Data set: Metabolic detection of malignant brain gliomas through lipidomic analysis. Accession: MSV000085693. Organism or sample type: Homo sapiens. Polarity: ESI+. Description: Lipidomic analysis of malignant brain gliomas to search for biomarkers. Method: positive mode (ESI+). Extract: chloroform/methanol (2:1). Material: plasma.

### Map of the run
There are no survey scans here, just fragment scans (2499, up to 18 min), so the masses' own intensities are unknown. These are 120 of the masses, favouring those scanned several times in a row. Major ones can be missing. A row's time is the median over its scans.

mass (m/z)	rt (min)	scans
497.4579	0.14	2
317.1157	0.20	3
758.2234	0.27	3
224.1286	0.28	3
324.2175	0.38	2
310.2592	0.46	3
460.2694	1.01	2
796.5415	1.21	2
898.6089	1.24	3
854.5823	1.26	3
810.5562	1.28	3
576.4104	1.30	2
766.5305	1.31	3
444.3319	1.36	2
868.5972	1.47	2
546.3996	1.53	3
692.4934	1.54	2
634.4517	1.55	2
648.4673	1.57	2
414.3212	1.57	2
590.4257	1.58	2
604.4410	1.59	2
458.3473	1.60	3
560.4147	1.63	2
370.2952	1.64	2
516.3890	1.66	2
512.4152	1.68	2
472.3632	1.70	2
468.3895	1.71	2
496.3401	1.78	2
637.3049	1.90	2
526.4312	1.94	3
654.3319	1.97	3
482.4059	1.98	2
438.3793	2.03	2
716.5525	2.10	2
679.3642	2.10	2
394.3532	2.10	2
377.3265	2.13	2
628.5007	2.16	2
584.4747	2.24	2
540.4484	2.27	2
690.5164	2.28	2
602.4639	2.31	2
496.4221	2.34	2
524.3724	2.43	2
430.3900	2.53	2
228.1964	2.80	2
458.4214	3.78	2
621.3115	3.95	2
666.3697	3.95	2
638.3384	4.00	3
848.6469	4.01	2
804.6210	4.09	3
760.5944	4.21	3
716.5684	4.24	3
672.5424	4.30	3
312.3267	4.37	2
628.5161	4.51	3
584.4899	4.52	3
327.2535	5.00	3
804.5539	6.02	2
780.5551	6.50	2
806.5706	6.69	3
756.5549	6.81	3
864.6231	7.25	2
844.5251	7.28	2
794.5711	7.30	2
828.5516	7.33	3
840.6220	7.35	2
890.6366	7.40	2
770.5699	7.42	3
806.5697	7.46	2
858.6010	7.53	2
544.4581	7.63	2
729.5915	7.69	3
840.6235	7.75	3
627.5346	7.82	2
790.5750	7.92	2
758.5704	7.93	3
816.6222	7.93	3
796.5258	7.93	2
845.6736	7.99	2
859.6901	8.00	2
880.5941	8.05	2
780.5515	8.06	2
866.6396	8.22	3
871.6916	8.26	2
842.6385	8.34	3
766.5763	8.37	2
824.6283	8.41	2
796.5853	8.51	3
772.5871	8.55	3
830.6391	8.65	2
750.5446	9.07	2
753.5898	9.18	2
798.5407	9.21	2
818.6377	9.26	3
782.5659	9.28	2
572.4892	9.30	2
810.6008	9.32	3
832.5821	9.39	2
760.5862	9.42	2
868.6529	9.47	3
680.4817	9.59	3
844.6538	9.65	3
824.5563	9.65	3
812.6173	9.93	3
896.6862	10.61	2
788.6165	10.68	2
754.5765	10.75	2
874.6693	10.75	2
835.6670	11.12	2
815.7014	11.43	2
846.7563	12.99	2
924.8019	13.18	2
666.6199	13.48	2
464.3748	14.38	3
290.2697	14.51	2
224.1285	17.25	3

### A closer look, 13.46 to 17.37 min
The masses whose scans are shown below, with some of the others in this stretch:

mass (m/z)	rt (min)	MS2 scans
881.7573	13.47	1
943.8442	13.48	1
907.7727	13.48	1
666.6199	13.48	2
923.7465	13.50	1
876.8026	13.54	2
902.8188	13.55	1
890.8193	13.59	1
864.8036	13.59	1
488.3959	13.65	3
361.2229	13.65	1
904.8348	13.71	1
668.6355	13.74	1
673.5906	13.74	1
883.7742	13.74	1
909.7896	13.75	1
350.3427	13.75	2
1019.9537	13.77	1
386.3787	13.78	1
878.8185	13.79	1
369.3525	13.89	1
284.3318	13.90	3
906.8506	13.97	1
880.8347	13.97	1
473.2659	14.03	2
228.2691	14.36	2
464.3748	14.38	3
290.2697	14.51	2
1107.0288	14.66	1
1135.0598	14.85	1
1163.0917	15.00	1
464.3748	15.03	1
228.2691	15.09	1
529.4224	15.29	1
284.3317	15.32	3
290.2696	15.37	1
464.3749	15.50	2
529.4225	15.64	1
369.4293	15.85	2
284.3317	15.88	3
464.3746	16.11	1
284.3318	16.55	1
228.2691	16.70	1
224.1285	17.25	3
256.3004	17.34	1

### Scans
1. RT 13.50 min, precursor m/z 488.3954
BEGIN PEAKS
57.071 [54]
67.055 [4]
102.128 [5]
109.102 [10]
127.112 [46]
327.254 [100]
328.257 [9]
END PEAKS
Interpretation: Ion formula probably C27H54NO6+.

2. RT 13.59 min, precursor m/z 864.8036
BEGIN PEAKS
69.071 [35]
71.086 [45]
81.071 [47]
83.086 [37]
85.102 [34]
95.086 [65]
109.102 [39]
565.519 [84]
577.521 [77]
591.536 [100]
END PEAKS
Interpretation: [M+NH4]+ of TG 51:1, C54H102O6 (rule-based lipid annotation).

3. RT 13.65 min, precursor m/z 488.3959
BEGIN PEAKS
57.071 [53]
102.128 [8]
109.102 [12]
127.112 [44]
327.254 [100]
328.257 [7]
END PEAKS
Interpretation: Ion formula probably C27H54NO6+.

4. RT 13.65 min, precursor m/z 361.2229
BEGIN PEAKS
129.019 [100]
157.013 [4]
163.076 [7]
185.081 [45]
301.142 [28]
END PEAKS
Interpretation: Assigned ions: 185.081 C9H13O4+, 129.019 C5H5O4+. [M+H]+ of C18H32O7, probably Tributyl citrate, CCCCOC(=O)CC(O)(CC(=O)OCCCC)C(=O)OCCCC. Confidence 0.86.
Ranked candidates for C18H32O7 [M+H]+:
  0.86 Tributyl citrate, CCCCOC(=O)CC(O)(CC(=O)OCCCC)C(=O)OCCCC
  0.04 tris(2-methylpropyl) 2-hydroxypropane-1,2,3-tricarboxylate, CC(C)COC(=O)CC(O)(CC(=O)OCC(C)C)C(=O)OCC(C)C
  0.10 none of these

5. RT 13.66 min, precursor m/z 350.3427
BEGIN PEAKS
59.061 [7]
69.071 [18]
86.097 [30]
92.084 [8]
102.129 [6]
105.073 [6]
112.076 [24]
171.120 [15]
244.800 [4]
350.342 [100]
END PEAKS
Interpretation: Fragments: 112.076 C6H10NO+, 102.129 C6H16N+, 86.097 C5H12N+, 69.071 C5H9+. Likely formula C23H43NO ([M+H]+, ion C23H44NO+). Confidence 0.88. Likely class: Piperidines.

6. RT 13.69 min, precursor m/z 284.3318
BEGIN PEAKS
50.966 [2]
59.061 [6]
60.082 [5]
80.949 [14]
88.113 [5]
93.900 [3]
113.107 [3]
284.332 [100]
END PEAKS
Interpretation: The ion is C19H42N+.

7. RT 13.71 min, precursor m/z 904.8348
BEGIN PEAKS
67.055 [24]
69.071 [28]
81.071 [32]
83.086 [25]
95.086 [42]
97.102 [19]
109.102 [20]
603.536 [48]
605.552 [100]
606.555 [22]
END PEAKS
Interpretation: Peaks explained: 605.552 C39H73O4+, 603.536 C39H71O4+, 95.086 C7H11+. Level 3: TG 54:2 | C57H106O6 | [M+NH4]+.

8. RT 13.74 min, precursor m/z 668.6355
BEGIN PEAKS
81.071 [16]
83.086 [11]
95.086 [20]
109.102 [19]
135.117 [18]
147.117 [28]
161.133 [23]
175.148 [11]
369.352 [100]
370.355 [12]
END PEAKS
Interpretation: Fragments are those of a cholesteryl ester. Mass fits CE 18:1, C45H78O2, as [M+NH4]+. The chain is known only by its carbons and double bonds.

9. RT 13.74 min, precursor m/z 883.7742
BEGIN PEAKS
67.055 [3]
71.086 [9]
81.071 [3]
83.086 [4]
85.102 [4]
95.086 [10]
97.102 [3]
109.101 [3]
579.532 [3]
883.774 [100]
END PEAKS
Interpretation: Likely formula C55H104O6 ([M+Na]+, ion C55H104NaO6+). Confidence 0.92. Likely class: Glycerolipids.

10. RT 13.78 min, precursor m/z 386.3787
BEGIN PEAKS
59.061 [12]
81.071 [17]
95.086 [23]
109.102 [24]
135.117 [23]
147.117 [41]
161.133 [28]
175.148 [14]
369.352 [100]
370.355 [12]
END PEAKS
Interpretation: Fragment formulas: 369.352 C27H45+, 161.133 C12H17+, 147.117 C11H15+, 109.102 C8H13+. The ion is C27H48N+. Confidence 1.00.

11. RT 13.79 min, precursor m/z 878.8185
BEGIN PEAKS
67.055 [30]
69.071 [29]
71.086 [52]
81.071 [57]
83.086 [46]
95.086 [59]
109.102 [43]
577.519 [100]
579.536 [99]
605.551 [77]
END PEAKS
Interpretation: Appears at about the same time as scan 9, and together they fit one molecule, C55H104O6, as [M+Na]+ there and [M+NH4]+ here. Level 3: TG 52:1 | C55H104O6 | [M+NH4]+.

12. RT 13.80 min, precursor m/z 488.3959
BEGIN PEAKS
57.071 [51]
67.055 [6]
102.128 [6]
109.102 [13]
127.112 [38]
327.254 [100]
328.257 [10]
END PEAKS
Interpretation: Assigned ions: 327.254 C19H35O4+, 127.112 C8H15O+, 109.102 C8H13+, 67.055 C5H7+, 57.071 C4H9+. Ion formula probably C27H54NO6+.

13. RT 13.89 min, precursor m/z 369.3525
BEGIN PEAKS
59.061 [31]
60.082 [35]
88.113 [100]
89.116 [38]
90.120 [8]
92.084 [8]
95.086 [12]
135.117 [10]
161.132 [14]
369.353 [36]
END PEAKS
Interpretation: Ion formula probably C27H45+. A better scan would help confirm this.

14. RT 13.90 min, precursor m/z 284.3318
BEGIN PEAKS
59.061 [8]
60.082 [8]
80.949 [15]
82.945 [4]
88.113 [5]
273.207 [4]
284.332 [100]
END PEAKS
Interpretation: The ion is C19H42N+.

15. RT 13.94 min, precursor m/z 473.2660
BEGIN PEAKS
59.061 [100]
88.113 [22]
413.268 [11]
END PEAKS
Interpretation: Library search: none. Candidate ion formulas, none certain: C26H37N2O6+ 0.49. By mass alone: 88.113 C5H14N+, 59.061 C2H7N2+.

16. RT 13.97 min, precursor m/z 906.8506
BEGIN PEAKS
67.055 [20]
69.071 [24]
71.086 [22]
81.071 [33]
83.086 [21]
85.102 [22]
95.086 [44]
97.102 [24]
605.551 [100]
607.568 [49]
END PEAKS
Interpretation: Level 3: TG 54:1 | C57H108O6 | [M+NH4]+. Sum composition; the individual chains are not resolved.

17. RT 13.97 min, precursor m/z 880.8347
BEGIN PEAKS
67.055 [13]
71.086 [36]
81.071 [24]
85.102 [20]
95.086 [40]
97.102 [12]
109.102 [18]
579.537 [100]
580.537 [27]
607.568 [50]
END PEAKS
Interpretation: [M+NH4]+ of TG 52:0, C55H106O6 (rule-based lipid annotation). Only the total of carbons and double bonds is known.

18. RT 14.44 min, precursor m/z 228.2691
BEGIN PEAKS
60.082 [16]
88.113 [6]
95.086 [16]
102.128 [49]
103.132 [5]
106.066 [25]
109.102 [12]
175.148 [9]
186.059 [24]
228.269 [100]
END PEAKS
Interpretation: The ion is C15H34N+.

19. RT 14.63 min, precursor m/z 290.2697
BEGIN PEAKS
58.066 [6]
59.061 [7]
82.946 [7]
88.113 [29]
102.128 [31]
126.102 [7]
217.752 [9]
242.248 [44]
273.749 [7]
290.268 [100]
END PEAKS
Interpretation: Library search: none. Candidate ion formulas, none certain: C16H36NO3+ 0.72. By mass alone: 102.128 C6H16N+, 88.113 C5H14N+, 58.066 C3H8N+.

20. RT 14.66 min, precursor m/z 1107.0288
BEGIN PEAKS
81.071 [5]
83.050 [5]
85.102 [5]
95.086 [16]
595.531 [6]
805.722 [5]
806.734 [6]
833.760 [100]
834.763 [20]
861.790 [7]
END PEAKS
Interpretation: [M+NH4]+ of C69H132O8; a weak lead is CCCCCCCCCCCCCCCCCC(=O)OC(CCCCCCCCCCC)CCCC(=O)OCC(COC(=O)CCCCCCCCCCCCCCC)OC(=O)CCCCCCCCCCCCCCC or something close to it. Confidence 0.51.

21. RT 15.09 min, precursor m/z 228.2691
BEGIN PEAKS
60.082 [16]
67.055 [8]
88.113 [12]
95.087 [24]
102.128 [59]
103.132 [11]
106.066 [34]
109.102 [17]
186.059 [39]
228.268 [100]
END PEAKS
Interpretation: The ion is C15H34N+.

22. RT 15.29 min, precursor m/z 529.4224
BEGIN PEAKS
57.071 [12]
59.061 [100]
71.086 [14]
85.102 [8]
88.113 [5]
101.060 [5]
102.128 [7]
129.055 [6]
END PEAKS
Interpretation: The ion is C29H57N2O6+. This ion alone may not settle the call. Confidence 0.93.

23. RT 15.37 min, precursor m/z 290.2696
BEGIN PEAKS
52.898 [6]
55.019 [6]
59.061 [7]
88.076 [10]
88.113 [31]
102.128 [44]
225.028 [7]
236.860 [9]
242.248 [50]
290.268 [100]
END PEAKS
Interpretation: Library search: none. No confident formula. By mass alone: 102.128 C6H16N+, 88.113 C5H14N+, 88.076 C4H10NO+, 59.061 C2H7N2+, 55.019 C3H3O+.

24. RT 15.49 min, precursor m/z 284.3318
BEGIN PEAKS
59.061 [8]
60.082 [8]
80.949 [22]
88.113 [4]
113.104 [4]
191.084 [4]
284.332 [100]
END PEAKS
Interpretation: Fragments: 88.113 C5H14N+, 60.082 C3H10N+. The ion is C19H42N+.

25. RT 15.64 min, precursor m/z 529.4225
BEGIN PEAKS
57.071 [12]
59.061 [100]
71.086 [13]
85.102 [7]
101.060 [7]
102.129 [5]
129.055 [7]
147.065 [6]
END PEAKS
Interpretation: The ion is C29H57N2O6+. This ion alone may not settle the call. Confidence 0.92.

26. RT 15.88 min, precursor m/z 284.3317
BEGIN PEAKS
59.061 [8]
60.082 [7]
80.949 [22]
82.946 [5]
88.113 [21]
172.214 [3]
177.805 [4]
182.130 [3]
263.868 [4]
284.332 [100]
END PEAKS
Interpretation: The ion is C19H42N+.

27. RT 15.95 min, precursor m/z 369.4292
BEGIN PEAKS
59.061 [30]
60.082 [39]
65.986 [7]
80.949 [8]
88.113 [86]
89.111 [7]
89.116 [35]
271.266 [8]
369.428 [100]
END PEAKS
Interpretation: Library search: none. No confident formula. By mass alone: 88.113 C5H14N+, 60.082 C3H10N+, 59.061 C2H7N2+.

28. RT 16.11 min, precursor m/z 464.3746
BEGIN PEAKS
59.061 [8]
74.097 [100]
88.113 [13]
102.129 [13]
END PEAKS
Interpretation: Fragment formulas: 88.113 C5H14N+, 74.097 C4H12N+. Ion formula probably C28H50NO4+. Confidence 0.85.

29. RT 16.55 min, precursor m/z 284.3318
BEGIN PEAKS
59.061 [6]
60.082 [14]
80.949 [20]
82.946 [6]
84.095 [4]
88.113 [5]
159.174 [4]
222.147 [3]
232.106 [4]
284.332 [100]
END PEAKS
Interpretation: Fragments: 88.113 C5H14N+, 60.082 C3H10N+. The ion is C19H42N+.

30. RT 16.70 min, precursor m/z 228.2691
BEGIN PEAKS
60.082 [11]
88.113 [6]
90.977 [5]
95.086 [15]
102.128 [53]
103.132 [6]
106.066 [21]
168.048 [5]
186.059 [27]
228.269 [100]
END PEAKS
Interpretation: The ion is C15H34N+.

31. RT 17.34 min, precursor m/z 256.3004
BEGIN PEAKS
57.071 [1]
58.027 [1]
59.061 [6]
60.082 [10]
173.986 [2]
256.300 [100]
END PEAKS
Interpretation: The ion is C17H38N+. Confidence 1.00.

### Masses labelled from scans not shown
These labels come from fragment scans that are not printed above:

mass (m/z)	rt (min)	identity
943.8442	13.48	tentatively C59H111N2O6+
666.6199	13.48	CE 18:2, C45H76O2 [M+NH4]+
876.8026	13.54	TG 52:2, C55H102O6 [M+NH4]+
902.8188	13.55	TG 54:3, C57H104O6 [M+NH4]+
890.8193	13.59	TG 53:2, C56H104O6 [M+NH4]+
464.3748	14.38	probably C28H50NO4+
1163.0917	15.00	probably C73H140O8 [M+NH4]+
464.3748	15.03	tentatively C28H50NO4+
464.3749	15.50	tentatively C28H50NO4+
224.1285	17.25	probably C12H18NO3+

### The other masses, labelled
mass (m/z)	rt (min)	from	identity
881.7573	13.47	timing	probably [M+Na]+ of the molecule that gives 876.8026 (TG 52:2)
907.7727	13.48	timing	probably [M+Na]+ of the molecule that gives 902.8188 (TG 54:3)
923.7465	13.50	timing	probably [M+K]+ of the molecule that gives 902.8188 (TG 54:3)
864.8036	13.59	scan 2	TG 51:1, C54H102O6 [M+NH4]+
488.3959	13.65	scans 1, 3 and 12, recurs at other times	tentatively C27H54NO6+ (perhaps background, or a peak's tail)
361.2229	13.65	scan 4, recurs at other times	likely Tributyl citrate, C18H32O7 [M+H]+, usually a lab contaminant (perhaps background, or a peak's tail)
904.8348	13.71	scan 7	TG 54:2, C57H106O6 [M+NH4]+
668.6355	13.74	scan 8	CE 18:1, C45H78O2 [M+NH4]+
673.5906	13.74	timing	probably [M+Na]+ of the molecule that gives 668.6355 (CE 18:1)
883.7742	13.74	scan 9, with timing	probably [M+Na]+ of the molecule that gives 878.8185 (TG 52:1)
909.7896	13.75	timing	probably [M+Na]+ of the molecule that gives 904.8348 (TG 54:2)
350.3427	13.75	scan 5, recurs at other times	probably C23H43NO [M+H]+ (perhaps background, or a peak's tail)
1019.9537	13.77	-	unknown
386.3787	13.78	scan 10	C27H48N+
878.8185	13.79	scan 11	TG 52:1, C55H104O6 [M+NH4]+
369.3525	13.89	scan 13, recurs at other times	tentatively C27H45+ (perhaps background, or a peak's tail)
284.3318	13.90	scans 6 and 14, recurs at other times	probably C19H42N+ (perhaps background, or a peak's tail)
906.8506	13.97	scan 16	TG 54:1, C57H108O6 [M+NH4]+
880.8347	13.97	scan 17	TG 52:0, C55H106O6 [M+NH4]+
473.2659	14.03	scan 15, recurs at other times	unknown (perhaps background, or a peak's tail)
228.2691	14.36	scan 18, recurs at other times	probably C15H34N+ (perhaps background, or a peak's tail)
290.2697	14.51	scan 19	unknown
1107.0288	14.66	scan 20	tentatively CCCCCCCCCCCCCCCCCC(=O)OC(CCCCCCCCCCC)CCCC(=O)OCC(COC(=O)CCCCCCCCCCCCCCC)OC(=O)CCCCCCCCCCCCCCC or an isomer, C69H132O8 [M+NH4]+
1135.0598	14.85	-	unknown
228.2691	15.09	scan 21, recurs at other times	probably C15H34N+ (perhaps background, or a peak's tail)
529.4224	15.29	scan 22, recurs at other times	probably C29H57N2O6+ (perhaps background, or a peak's tail)
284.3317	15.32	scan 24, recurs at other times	probably C19H42N+ (perhaps background, or a peak's tail)
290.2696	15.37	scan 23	unknown
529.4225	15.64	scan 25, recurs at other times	probably C29H57N2O6+ (perhaps background, or a peak's tail)
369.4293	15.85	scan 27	unknown
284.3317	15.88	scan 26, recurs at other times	probably C19H42N+ (perhaps background, or a peak's tail)
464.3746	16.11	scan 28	tentatively C28H50NO4+
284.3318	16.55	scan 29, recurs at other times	probably C19H42N+ (perhaps background, or a peak's tail)
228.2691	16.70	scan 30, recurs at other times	probably C15H34N+ (perhaps background, or a peak's tail)
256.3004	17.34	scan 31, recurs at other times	C17H38N+ (perhaps background, or a peak's tail)

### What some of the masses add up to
- At 13.54 min, 2 masses probably come from one molecule, TG 52:2 (C55H102O6): 876.8026 [M+NH4]+ and 881.7573 [M+Na]+.
- At 13.55 min, 3 masses probably come from one molecule, TG 54:3 (C57H104O6): 902.8188 [M+NH4]+, 907.7727 [M+Na]+ and 923.7465 [M+K]+.
- At 13.71 min, 2 masses probably come from one molecule, TG 54:2 (C57H106O6): 904.8348 [M+NH4]+ and 909.7896 [M+Na]+.
- At 13.74 min, 2 masses probably come from one molecule, CE 18:1 (C45H78O2): 668.6355 [M+NH4]+ and 673.5906 [M+Na]+.
- At 13.79 min, 2 masses probably come from one molecule, TG 52:1 (C55H104O6): 878.8185 [M+NH4]+ and 883.7742 [M+Na]+.